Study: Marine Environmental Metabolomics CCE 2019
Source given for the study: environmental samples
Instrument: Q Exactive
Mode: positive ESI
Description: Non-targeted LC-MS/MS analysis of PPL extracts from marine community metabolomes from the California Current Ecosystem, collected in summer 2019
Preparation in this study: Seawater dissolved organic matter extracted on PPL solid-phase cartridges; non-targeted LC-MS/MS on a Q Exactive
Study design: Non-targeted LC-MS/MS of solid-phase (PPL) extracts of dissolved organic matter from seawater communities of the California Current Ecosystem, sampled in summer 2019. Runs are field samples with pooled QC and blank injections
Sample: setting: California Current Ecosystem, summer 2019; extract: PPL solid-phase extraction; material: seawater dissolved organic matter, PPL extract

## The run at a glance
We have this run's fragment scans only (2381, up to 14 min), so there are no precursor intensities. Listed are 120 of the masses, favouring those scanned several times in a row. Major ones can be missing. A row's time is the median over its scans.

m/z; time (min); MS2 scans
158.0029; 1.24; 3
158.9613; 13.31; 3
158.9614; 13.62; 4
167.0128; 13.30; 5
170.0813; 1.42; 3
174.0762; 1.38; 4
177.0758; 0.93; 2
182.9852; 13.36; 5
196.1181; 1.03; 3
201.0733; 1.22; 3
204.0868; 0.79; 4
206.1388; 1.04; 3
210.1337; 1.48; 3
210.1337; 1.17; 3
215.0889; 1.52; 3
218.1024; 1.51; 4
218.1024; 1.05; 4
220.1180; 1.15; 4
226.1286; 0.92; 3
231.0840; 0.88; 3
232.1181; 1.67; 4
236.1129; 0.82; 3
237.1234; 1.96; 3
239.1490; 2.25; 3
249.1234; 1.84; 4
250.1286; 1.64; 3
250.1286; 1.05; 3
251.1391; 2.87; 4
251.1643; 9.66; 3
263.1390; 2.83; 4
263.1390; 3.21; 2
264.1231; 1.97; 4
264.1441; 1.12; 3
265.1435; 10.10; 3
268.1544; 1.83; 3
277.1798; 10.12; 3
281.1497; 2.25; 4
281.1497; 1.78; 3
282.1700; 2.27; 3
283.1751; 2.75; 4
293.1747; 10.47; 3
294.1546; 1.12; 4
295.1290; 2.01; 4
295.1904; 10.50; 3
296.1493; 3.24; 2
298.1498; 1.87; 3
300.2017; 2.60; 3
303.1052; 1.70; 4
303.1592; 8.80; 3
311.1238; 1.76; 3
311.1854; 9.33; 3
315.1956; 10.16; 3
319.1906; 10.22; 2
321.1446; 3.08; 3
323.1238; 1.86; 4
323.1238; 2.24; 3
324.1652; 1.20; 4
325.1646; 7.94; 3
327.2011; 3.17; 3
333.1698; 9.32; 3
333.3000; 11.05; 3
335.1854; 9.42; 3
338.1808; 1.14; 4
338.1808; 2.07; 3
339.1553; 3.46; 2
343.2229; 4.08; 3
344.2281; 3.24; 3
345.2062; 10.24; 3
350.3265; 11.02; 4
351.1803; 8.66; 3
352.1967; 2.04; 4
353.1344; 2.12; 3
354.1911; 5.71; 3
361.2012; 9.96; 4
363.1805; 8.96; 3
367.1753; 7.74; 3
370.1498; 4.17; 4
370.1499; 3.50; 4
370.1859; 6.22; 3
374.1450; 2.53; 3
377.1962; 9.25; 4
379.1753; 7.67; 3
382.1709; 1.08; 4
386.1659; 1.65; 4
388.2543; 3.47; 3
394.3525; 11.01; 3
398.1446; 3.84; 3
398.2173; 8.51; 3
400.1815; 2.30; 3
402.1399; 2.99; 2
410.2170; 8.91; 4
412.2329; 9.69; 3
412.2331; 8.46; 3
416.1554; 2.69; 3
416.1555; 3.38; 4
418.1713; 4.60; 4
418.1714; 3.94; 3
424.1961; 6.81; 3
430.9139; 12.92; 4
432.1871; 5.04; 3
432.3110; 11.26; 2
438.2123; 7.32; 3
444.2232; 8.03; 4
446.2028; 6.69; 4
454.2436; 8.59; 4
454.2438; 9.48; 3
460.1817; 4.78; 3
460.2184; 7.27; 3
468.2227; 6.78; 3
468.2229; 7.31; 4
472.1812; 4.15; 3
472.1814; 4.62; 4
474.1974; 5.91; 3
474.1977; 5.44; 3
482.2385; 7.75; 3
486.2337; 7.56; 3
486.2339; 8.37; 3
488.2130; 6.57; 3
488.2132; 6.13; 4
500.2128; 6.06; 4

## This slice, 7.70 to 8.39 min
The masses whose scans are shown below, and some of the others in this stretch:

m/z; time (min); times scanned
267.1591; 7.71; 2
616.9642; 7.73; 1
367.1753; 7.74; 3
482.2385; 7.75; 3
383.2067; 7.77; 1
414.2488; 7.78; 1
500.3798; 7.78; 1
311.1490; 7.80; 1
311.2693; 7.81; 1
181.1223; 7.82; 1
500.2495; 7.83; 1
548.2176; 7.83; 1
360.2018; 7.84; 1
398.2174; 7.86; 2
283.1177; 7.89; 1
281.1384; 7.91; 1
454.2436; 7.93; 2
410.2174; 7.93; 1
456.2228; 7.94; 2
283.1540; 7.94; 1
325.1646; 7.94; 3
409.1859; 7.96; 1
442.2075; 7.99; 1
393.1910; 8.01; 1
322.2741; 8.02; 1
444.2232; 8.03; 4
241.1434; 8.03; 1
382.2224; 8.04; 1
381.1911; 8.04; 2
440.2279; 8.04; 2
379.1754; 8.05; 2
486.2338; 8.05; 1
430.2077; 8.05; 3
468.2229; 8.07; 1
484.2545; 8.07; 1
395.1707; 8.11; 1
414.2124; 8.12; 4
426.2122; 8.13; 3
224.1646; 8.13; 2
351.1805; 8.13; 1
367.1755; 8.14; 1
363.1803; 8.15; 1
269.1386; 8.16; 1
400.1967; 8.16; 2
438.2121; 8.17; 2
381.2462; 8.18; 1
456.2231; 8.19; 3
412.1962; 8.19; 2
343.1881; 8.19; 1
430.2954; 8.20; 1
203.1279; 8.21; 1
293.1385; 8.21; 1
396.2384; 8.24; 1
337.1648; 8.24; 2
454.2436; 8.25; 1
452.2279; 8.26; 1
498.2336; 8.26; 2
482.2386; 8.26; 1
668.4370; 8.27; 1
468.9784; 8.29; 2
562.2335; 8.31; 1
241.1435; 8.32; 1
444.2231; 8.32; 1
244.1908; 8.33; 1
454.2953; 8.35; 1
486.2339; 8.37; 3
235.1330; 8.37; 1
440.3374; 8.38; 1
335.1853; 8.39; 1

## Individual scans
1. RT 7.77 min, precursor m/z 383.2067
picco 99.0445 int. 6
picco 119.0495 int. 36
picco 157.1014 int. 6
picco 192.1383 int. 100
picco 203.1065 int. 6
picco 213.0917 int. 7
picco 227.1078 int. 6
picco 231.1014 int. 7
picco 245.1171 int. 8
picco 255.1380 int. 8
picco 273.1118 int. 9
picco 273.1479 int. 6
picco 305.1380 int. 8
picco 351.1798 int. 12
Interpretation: Ion C20H31O7+, likely [M+H]+ of C20H30O7; structure open. Some main peaks are unassigned, so the spectrum may be mixed.

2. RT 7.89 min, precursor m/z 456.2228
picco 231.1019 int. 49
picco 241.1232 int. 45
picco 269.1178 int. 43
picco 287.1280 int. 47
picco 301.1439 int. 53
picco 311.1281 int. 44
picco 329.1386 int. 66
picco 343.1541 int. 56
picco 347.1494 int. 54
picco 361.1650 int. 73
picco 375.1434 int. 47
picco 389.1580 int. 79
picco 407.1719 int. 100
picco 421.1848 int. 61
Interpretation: Ion C22H34NO9+, likely [M+NH4]+ of C22H30O9; structure open.
Peak assignments:
  407.1719 = C21H27O8+
  361.1650 = C20H25O6+
  347.1494 = C19H23O6+
  343.1541 = C20H23O5+
  329.1386 = C19H21O5+
  311.1281 = C19H19O4+
  241.1232 = C16H17O2+
  231.1019 = C14H15O3+

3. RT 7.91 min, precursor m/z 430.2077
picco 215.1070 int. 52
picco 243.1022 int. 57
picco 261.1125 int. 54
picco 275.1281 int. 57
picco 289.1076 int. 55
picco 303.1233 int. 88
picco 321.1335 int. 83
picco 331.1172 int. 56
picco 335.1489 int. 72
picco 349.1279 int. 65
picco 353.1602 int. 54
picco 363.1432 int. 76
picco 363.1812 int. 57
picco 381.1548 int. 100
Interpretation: Ion C20H32NO9+, likely [M+NH4]+ of C20H28O9; structure open.
Peak assignments:
  381.1548 = C19H25O8+
  353.1602 = C18H25O7+
  321.1335 = C17H21O6+
  303.1233 = C17H19O5+
  215.1070 = C14H15O2+

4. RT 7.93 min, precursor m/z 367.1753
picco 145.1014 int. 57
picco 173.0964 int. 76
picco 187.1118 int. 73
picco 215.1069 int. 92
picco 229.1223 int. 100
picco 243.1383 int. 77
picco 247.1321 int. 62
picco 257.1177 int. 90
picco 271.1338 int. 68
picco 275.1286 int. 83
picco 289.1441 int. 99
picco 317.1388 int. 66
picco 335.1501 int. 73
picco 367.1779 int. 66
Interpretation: Ion formula C19H27O7+; adduct and structure open.
Peak assignments:
  367.1779 = precursor
  335.1501 = C18H23O6+
  317.1388 = C18H21O5+
  289.1441 = C17H21O4+
  275.1286 = C16H19O4+
  271.1338 = C17H19O3+
  257.1177 = C16H17O3+
  243.1383 = C16H19O2+
  229.1223 = C15H17O2+
  215.1069 = C14H15O2+
  187.1118 = C13H15O+
  173.0964 = C12H13O+
  145.1014 = C11H13+

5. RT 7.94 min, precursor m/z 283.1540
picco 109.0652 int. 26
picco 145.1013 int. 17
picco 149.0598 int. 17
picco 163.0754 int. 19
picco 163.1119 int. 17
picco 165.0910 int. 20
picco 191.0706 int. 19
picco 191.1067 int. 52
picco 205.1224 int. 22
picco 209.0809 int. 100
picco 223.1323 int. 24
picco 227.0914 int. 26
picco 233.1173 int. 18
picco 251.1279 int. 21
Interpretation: Ion C15H23O5+, likely [M+H]+ of C15H22O5; structure open.
Peak assignments:
  251.1279 = C14H19O4+
  233.1173 = C14H17O3+
  227.0914 = C11H15O5+
  209.0809 = C11H13O4+
  205.1224 = C13H17O2+
  191.1067 = C12H15O2+
  165.0910 = C10H13O2+
  163.1119 = C11H15O+
  163.0754 = C10H11O2+
  149.0598 = C9H9O2+
  145.1013 = C11H13+
  109.0652 = C7H9O+

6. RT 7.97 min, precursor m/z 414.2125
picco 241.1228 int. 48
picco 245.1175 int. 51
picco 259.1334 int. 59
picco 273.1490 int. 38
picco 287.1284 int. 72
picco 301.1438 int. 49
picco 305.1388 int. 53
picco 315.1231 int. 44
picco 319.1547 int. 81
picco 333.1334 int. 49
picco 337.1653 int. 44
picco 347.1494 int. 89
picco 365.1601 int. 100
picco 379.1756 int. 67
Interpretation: Ion C20H32NO8+, likely [M+NH4]+ of C20H28O8; structure open.
Peak assignments:
  379.1756 = C20H27O7+
  365.1601 = C19H25O7+
  347.1494 = C19H23O6+
  337.1653 = C18H25O6+
  333.1334 = C18H21O6+
  319.1547 = C18H23O5+
  315.1231 = C18H19O5+
  305.1388 = C17H21O5+
  301.1438 = C18H21O4+
  287.1284 = C17H19O4+
  273.1490 = C17H21O3+

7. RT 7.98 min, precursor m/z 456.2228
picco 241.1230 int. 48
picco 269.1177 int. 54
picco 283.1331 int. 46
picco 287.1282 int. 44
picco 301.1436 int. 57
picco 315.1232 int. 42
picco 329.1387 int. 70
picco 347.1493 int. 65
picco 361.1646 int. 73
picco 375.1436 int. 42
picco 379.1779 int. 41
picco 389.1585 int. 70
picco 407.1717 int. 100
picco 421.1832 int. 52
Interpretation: Ion C22H34NO9+, likely [M+NH4]+ of C22H30O9; structure open.
Peak assignments:
  407.1717 = C21H27O8+
  347.1493 = C19H23O6+
  329.1387 = C19H21O5+
  241.1230 = C16H17O2+

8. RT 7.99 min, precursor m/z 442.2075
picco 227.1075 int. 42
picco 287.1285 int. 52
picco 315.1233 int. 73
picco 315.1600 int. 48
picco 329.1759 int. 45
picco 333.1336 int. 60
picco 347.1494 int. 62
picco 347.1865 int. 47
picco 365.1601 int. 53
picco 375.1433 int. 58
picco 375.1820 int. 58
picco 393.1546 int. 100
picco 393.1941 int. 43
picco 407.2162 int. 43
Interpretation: Ion C21H32NO9+, likely [M+NH4]+ of C21H28O9; structure open.
Peak assignments:
  393.1546 = C20H25O8+
  365.1601 = C19H25O7+
  347.1865 = C20H27O5+
  347.1494 = C19H23O6+
  333.1336 = C18H21O6+
  329.1759 = C20H25O4+
  315.1600 = C19H23O4+
  315.1233 = C18H19O5+
  227.1075 = C15H15O2+

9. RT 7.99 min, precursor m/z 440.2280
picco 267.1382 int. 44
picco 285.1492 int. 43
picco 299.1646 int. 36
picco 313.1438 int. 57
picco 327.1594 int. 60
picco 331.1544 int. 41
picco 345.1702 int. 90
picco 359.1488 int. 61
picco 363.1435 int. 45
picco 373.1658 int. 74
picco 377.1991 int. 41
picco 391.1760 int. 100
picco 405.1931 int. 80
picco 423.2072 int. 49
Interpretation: Ion C22H34NO8+, likely [M+NH4]+ of C22H30O8; structure open.
Peak assignments:
  405.1931 = C22H29O7+
  391.1760 = C21H27O7+
  373.1658 = C21H25O6+
  345.1702 = C20H25O5+
  331.1544 = C19H23O5+
  327.1594 = C20H23O4+
  313.1438 = C19H21O4+
  299.1646 = C19H23O3+

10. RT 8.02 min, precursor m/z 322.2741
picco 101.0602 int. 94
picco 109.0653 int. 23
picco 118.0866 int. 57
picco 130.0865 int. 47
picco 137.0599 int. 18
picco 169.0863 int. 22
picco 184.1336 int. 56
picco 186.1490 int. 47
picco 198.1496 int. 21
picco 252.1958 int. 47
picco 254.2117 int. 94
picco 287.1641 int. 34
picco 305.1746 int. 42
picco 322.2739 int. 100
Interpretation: Ion C20H36NO2+, likely [M+H]+ of C20H35NO2; structure open.
Peak assignments:
  322.2739 = precursor
  254.2117 = C15H28NO2+
  252.1958 = C15H26NO2+
  198.1496 = C11H20NO2+
  186.1490 = C10H20NO2+
  184.1336 = C10H18NO2+
  137.0599 = C8H9O2+
  130.0865 = C6H12NO2+
  118.0866 = C5H12NO2+
  109.0653 = C7H9O+
  101.0602 = C5H9O2+

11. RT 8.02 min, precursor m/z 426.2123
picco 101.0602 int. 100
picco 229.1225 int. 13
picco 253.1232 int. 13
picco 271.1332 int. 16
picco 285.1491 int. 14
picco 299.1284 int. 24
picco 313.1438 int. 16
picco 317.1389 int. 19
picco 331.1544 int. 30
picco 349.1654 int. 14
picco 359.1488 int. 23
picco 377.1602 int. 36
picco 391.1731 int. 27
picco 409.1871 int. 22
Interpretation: Ion C21H32NO8+, likely [M+NH4]+ of C21H28O8; structure open.
Peak assignments:
  409.1871 = C21H29O8+
  377.1602 = C20H25O7+
  349.1654 = C19H25O6+
  331.1544 = C19H23O5+
  317.1389 = C18H21O5+
  313.1438 = C19H21O4+
  299.1284 = C18H19O4+
  285.1491 = C18H21O3+
  229.1225 = C15H17O2+
  101.0602 = C5H9O2+

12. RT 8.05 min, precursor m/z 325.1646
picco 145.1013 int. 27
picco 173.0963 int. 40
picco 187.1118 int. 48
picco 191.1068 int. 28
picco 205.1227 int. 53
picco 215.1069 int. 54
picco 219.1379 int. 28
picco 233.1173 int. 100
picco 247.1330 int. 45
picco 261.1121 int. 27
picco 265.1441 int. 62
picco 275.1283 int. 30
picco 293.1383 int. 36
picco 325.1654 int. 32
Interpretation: Ion C17H25O6+, likely [M+H]+ of C17H24O6; structure open.
Peak assignments:
  325.1654 = precursor
  293.1383 = C16H21O5+
  275.1283 = C16H19O4+
  265.1441 = C15H21O4+
  261.1121 = C15H17O4+
  247.1330 = C15H19O3+
  233.1173 = C14H17O3+
  219.1379 = C14H19O2+
  215.1069 = C14H15O2+
  205.1227 = C13H17O2+
  191.1068 = C12H15O2+
  187.1118 = C13H15O+
  173.0963 = C12H13O+
  145.1013 = C11H13+

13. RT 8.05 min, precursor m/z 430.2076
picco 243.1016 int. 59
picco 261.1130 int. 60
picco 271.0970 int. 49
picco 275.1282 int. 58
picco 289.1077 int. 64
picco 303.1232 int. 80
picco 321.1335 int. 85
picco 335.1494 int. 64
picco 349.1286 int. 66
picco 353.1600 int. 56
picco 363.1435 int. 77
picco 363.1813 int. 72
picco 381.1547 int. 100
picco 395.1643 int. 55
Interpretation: Ion C20H32NO9+, likely [M+NH4]+ of C20H28O9; structure open.
Peak assignments:
  381.1547 = C19H25O8+
  353.1600 = C18H25O7+
  349.1286 = C18H21O7+
  335.1494 = C18H23O6+
  321.1335 = C17H21O6+
  303.1232 = C17H19O5+

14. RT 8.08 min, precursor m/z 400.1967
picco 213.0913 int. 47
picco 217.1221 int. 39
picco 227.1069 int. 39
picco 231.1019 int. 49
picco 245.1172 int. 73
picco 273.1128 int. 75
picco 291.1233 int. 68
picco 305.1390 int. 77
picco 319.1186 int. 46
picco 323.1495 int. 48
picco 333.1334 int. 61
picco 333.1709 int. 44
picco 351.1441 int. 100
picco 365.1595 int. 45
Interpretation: Ion C19H30NO8+, likely [M+NH4]+ of C19H26O8; structure open.
Peak assignments:
  351.1441 = C18H23O7+
  333.1334 = C18H21O6+
  323.1495 = C17H23O6+
  319.1186 = C17H19O6+
  305.1390 = C17H21O5+
  291.1233 = C16H19O5+
  273.1128 = C16H17O4+
  217.1221 = C14H17O2+
  213.0913 = C14H13O2+

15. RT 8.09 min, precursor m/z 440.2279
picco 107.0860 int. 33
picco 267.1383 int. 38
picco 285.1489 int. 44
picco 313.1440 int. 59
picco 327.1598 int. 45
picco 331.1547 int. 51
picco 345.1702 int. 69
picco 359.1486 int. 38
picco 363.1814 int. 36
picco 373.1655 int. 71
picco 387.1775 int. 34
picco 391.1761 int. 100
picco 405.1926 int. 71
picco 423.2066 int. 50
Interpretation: Ion C22H34NO8+, likely [M+NH4]+ of C22H30O8; structure open.
Peak assignments:
  405.1926 = C22H29O7+
  391.1761 = C21H27O7+
  373.1655 = C21H25O6+
  363.1814 = C20H27O6+
  345.1702 = C20H25O5+
  331.1547 = C19H23O5+
  327.1598 = C20H23O4+
  313.1440 = C19H21O4+
  107.0860 = C8H11+

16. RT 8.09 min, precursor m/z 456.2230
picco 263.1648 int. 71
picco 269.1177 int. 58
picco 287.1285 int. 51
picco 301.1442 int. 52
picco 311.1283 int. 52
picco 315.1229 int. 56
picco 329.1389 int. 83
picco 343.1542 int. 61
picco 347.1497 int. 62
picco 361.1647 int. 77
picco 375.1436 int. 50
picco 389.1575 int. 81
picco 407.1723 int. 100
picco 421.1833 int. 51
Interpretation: Ion formula C22H34NO9+; adduct and structure open.
Peak assignments:
  407.1723 = C21H27O8+
  361.1647 = C20H25O6+
  347.1497 = C19H23O6+
  343.1542 = C20H23O5+
  329.1389 = C19H21O5+
  311.1283 = C19H19O4+
  263.1648 = C16H23O3+

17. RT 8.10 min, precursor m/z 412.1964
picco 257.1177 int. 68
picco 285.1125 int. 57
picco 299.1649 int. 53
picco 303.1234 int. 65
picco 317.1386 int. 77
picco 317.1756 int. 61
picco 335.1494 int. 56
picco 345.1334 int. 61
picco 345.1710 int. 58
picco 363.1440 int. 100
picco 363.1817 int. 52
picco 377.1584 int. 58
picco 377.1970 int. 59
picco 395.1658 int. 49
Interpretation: Ion C20H30NO8+, likely [M+NH4]+ of C20H26O8; structure open.
Peak assignments:
  363.1440 = C19H23O7+
  345.1334 = C19H21O6+
  335.1494 = C18H23O6+
  317.1756 = C19H25O4+
  317.1386 = C18H21O5+
  303.1234 = C17H19O5+
  299.1649 = C19H23O3+
  285.1125 = C17H17O4+

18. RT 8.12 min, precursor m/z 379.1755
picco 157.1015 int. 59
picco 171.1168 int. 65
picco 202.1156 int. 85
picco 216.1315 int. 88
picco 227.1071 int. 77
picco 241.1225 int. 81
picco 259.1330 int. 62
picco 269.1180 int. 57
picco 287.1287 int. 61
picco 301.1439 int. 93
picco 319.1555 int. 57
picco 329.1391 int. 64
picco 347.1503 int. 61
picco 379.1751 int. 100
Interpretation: Ion C20H27O7+, likely [M+H]+ of C20H26O7; structure open.
Peak assignments:
  379.1751 = precursor
  347.1503 = C19H23O6+
  329.1391 = C19H21O5+
  319.1555 = C18H23O5+
  301.1439 = C18H21O4+
  287.1287 = C17H19O4+
  269.1180 = C17H17O3+
  259.1330 = C16H19O3+
  241.1225 = C16H17O2+
  227.1071 = C15H15O2+
  171.1168 = C13H15+
  157.1015 = C12H13+

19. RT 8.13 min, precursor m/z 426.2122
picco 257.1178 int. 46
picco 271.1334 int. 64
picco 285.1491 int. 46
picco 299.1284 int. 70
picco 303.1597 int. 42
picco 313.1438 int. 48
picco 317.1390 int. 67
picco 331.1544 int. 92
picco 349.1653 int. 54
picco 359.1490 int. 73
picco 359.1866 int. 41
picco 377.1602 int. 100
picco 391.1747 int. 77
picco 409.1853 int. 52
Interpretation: Ion C21H32NO8+, likely [M+NH4]+ of C21H28O8; structure open.
Peak assignments:
  377.1602 = C20H25O7+
  359.1490 = C20H23O6+
  349.1653 = C19H25O6+
  331.1544 = C19H23O5+
  317.1390 = C18H21O5+
  313.1438 = C19H21O4+
  303.1597 = C18H23O4+
  299.1284 = C18H19O4+
  285.1491 = C18H21O3+

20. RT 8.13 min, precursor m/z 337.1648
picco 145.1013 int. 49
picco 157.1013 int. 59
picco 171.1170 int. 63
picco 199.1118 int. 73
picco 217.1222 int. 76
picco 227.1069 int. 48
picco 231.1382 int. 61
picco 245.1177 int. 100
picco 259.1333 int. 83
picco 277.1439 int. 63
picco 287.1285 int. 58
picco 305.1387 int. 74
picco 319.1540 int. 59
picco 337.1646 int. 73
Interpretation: Ion formula C18H25O6+; adduct and structure open.
Peak assignments:
  337.1646 = precursor
  305.1387 = C17H21O5+
  287.1285 = C17H19O4+
  277.1439 = C16H21O4+
  259.1333 = C16H19O3+
  245.1177 = C15H17O3+
  231.1382 = C15H19O2+
  227.1069 = C15H15O2+
  217.1222 = C14H17O2+
  199.1118 = C14H15O+
  171.1170 = C13H15+
  157.1013 = C12H13+
  145.1013 = C11H13+

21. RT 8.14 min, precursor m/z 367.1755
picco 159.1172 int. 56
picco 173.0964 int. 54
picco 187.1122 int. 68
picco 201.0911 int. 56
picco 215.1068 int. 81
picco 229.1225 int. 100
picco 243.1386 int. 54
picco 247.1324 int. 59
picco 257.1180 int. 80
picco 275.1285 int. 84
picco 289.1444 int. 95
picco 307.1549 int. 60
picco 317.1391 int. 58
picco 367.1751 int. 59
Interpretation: Ion C19H27O7+, likely [M+H]+ of C19H26O7; structure open.
Peak assignments:
  367.1751 = precursor
  317.1391 = C18H21O5+
  307.1549 = C17H23O5+
  289.1444 = C17H21O4+
  275.1285 = C16H19O4+
  257.1180 = C16H17O3+
  243.1386 = C16H19O2+
  229.1225 = C15H17O2+
  215.1068 = C14H15O2+
  201.0911 = C13H13O2+
  187.1122 = C13H15O+
  173.0964 = C12H13O+
  159.1172 = C12H15+

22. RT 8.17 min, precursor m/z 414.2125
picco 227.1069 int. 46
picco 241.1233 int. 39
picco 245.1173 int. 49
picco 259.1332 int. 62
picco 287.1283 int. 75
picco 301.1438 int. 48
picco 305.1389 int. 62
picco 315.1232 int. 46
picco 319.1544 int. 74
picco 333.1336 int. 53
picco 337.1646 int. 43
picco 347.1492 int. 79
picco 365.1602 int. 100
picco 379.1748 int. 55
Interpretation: Ion C20H32NO8+, likely [M+NH4]+ of C20H28O8; structure open.
Peak assignments:
  365.1602 = C19H25O7+
  347.1492 = C19H23O6+
  337.1646 = C18H25O6+
  333.1336 = C18H21O6+
  319.1544 = C18H23O5+
  315.1232 = C18H19O5+
  305.1389 = C17H21O5+
  301.1438 = C18H21O4+
  287.1283 = C17H19O4+
  227.1069 = C15H15O2+

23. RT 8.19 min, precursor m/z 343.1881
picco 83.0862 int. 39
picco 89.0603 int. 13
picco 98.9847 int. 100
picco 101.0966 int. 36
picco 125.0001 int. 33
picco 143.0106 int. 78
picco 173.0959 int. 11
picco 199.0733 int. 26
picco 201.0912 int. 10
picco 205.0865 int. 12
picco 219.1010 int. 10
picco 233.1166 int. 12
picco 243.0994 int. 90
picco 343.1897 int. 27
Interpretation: [M+H]+ of C14H31O7P; best candidate, uncertain: bis(2-butoxyethyl) 2-hydroxyethyl phosphate, CCCCOCCOP(=O)(OCCO)OCCOCCCC. Likely class: Organic phosphoric acids and derivatives.
Structure candidates for C14H31O7P [M+H]+, most likely first:
  0.59 bis(2-butoxyethyl) 2-hydroxyethyl phosphate, CCCCOCCOP(=O)(OCCO)OCCOCCCC
  0.05 CCCCOCCOCCOP(=O)(O)OCCOCCCC (in silico)
  0.36 other
Peak assignments:
  343.1897 = precursor
  243.0994 = C8H20O6P+
  199.0733 = C6H16O5P+
  173.0959 = C12H13O+
  143.0106 = C2H8O5P+
  125.0001 = C2H6O4P+
  101.0966 = C6H13O+
  98.9847 = H4O4P+
  89.0603 = C4H9O2+
  83.0862 = C6H11+

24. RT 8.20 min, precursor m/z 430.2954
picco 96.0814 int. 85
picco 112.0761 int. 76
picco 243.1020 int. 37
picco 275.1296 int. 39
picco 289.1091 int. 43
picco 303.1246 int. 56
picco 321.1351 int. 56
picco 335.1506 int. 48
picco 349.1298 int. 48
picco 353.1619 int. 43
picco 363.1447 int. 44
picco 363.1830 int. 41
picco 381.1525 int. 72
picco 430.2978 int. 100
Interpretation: Ion formula C26H40NO4+; adduct and structure open. This scan alone may not settle the call.
Peak assignments:
  430.2978 = precursor
  275.1296 = C16H19O4+
  243.1020 = C15H15O3+
  112.0761 = C6H10NO+
  96.0814 = C6H10N+

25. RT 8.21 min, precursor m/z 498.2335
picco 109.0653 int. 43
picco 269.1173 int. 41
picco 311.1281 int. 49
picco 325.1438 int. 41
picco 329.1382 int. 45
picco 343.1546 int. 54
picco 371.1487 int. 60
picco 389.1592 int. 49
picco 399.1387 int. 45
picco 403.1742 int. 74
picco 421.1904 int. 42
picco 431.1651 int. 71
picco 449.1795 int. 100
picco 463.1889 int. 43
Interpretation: Ion formula probably C24H36NO10+. This scan alone may not settle the call.

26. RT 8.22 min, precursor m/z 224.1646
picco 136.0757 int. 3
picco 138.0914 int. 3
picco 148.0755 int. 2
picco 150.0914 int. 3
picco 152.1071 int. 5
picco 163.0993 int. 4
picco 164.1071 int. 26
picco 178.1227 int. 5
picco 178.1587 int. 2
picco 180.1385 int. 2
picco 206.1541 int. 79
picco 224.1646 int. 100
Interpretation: Ion C13H22NO2+, likely [M+H]+ of C13H21NO2; structure open.
Peak assignments:
  224.1646 = precursor
  206.1541 = C13H20NO+
  178.1227 = C11H16NO+
  164.1071 = C10H14NO+
  152.1071 = C9H14NO+

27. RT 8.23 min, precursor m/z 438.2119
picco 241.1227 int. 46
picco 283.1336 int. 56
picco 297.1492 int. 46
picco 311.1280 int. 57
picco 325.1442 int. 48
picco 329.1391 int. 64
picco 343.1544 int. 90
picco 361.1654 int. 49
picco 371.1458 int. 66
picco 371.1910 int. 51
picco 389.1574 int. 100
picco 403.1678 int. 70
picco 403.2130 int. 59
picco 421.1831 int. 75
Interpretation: Ion C22H32NO8+, likely [M+NH4]+ of C22H28O8; structure open.
Peak assignments:
  361.1654 = C20H25O6+
  343.1544 = C20H23O5+
  329.1391 = C19H21O5+
  325.1442 = C20H21O4+
  311.1280 = C19H19O4+
  297.1492 = C19H21O3+
  241.1227 = C16H17O2+

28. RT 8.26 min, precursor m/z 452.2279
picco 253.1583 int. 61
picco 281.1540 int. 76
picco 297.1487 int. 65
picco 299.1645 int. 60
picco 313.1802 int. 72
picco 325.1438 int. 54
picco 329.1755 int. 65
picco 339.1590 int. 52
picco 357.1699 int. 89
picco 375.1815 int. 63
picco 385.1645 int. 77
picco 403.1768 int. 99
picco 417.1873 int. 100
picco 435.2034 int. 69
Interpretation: Ion C23H34NO8+, likely [M+NH4]+ of C23H30O8; structure open. Likely class: Prenol lipids.
Peak assignments:
  435.2034 = C23H31O8+
  403.1768 = C22H27O7+
  375.1815 = C21H27O6+
  357.1699 = C21H25O5+
  329.1755 = C20H25O4+
  325.1438 = C20H21O4+
  313.1802 = C20H25O3+
  299.1645 = C19H23O3+

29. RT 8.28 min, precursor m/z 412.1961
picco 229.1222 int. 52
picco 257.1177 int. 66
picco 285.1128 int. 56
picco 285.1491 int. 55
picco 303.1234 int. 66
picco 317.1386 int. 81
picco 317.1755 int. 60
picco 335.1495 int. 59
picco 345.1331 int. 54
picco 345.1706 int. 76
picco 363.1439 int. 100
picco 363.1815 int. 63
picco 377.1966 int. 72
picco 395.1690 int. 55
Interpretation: Ion C20H30NO8+, likely [M+NH4]+ of C20H26O8; structure open.
Peak assignments:
  335.1495 = C18H23O6+
  317.1755 = C19H25O4+
  317.1386 = C18H21O5+
  303.1234 = C17H19O5+
  285.1491 = C18H21O3+
  285.1128 = C17H17O4+
  229.1222 = C15H17O2+

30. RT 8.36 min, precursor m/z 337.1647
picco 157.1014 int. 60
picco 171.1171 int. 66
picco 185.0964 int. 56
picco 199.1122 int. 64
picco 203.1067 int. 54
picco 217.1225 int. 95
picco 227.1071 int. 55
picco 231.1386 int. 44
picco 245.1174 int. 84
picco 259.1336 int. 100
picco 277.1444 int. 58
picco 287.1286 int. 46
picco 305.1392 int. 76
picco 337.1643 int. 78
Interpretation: Ion C18H25O6+, likely [M+H]+ of C18H24O6; structure open.
Peak assignments:
  337.1643 = precursor
  305.1392 = C17H21O5+
  287.1286 = C17H19O4+
  277.1444 = C16H21O4+
  259.1336 = C16H19O3+
  245.1174 = C15H17O3+
  231.1386 = C15H19O2+
  227.1071 = C15H15O2+
  217.1225 = C14H17O2+
  203.1067 = C13H15O2+
  199.1122 = C14H15O+
  185.0964 = C13H13O+
  171.1171 = C13H15+
  157.1014 = C12H13+

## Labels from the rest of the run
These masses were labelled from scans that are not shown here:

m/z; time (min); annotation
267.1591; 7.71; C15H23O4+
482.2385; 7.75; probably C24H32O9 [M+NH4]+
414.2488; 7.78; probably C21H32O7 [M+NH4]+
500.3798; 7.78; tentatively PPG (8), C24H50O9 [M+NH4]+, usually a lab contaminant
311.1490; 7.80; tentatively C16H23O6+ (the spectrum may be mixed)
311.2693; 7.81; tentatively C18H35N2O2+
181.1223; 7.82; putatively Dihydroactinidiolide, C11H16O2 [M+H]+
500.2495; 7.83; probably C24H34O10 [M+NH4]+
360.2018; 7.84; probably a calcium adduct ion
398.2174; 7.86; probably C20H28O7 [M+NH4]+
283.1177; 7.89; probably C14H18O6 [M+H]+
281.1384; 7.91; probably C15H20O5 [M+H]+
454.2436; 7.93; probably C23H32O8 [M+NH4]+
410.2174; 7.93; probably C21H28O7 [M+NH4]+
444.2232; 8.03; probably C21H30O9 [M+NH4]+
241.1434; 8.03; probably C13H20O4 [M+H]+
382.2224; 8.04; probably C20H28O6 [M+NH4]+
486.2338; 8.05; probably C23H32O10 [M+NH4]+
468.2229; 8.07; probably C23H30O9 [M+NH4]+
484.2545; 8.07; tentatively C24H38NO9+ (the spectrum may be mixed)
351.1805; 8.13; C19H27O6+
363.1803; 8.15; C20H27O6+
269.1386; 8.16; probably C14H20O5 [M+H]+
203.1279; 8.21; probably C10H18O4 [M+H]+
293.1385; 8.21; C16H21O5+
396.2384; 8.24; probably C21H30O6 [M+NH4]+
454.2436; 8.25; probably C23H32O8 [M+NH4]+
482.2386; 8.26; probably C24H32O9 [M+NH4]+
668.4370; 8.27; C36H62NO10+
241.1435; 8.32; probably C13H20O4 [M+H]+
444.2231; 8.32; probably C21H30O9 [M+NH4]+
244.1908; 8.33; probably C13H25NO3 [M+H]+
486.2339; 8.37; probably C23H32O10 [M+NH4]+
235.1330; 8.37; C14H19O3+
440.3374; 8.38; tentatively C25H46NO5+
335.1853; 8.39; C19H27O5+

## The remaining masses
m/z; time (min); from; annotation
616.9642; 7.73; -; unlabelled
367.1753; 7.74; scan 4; C19H27O7+
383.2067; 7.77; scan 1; probably C20H30O7 [M+H]+ (the spectrum may be mixed)
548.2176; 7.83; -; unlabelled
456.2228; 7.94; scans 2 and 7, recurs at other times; probably C22H30O9 [M+NH4]+ (perhaps background, or a peak's tail)
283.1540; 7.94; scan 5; probably C15H22O5 [M+H]+
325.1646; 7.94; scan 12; probably C17H24O6 [M+H]+
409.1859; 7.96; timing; probably [M+H-H2O]+ of the molecule that gives 444.2232 (C21H30O9)
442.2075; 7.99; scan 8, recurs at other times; probably C21H28O9 [M+NH4]+ (perhaps background, or a peak's tail)
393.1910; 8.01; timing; probably [M+H]+ of the molecule that gives 410.2174 (C21H28O7)
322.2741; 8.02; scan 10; probably C20H35NO2 [M+H]+
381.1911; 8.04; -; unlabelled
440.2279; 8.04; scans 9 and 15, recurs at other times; probably C22H30O8 [M+NH4]+ (perhaps background, or a peak's tail)
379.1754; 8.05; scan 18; probably C20H26O7 [M+H]+
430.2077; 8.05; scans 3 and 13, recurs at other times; probably C20H28O9 [M+NH4]+ (perhaps background, or a peak's tail)
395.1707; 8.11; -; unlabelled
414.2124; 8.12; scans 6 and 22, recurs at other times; probably C20H28O8 [M+NH4]+ (perhaps background, or a peak's tail)
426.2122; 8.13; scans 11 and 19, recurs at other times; probably C21H28O8 [M+NH4]+ (perhaps background, or a peak's tail)
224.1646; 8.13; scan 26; probably C13H21NO2 [M+H]+
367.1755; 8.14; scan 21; probably C19H26O7 [M+H]+
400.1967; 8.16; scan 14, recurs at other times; probably C19H26O8 [M+NH4]+ (perhaps background, or a peak's tail)
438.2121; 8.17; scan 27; probably C22H28O8 [M+NH4]+
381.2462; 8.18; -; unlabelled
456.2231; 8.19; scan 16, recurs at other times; C22H34NO9+ (perhaps background, or a peak's tail)
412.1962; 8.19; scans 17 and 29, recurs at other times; probably C20H26O8 [M+NH4]+ (perhaps background, or a peak's tail)
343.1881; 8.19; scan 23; tentatively bis(2-butoxyethyl) 2-hydroxyethyl phosphate, C14H31O7P [M+H]+, usually a lab contaminant
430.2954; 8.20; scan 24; probably C26H40NO4+
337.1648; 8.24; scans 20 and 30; probably C18H24O6 [M+H]+
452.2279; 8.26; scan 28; probably C23H30O8 [M+NH4]+
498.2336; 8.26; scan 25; tentatively C24H36NO10+
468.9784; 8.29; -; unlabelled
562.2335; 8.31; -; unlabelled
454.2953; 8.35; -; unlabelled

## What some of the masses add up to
- At 7.93 min, 2 masses probably come from one molecule, C21H28O7: 410.2174 [M+NH4]+ and 393.1910 [M+H]+.
- At 8.03 min, 2 masses probably come from one molecule, C21H30O9: 444.2232 [M+NH4]+ and 409.1859 [M+H-H2O]+.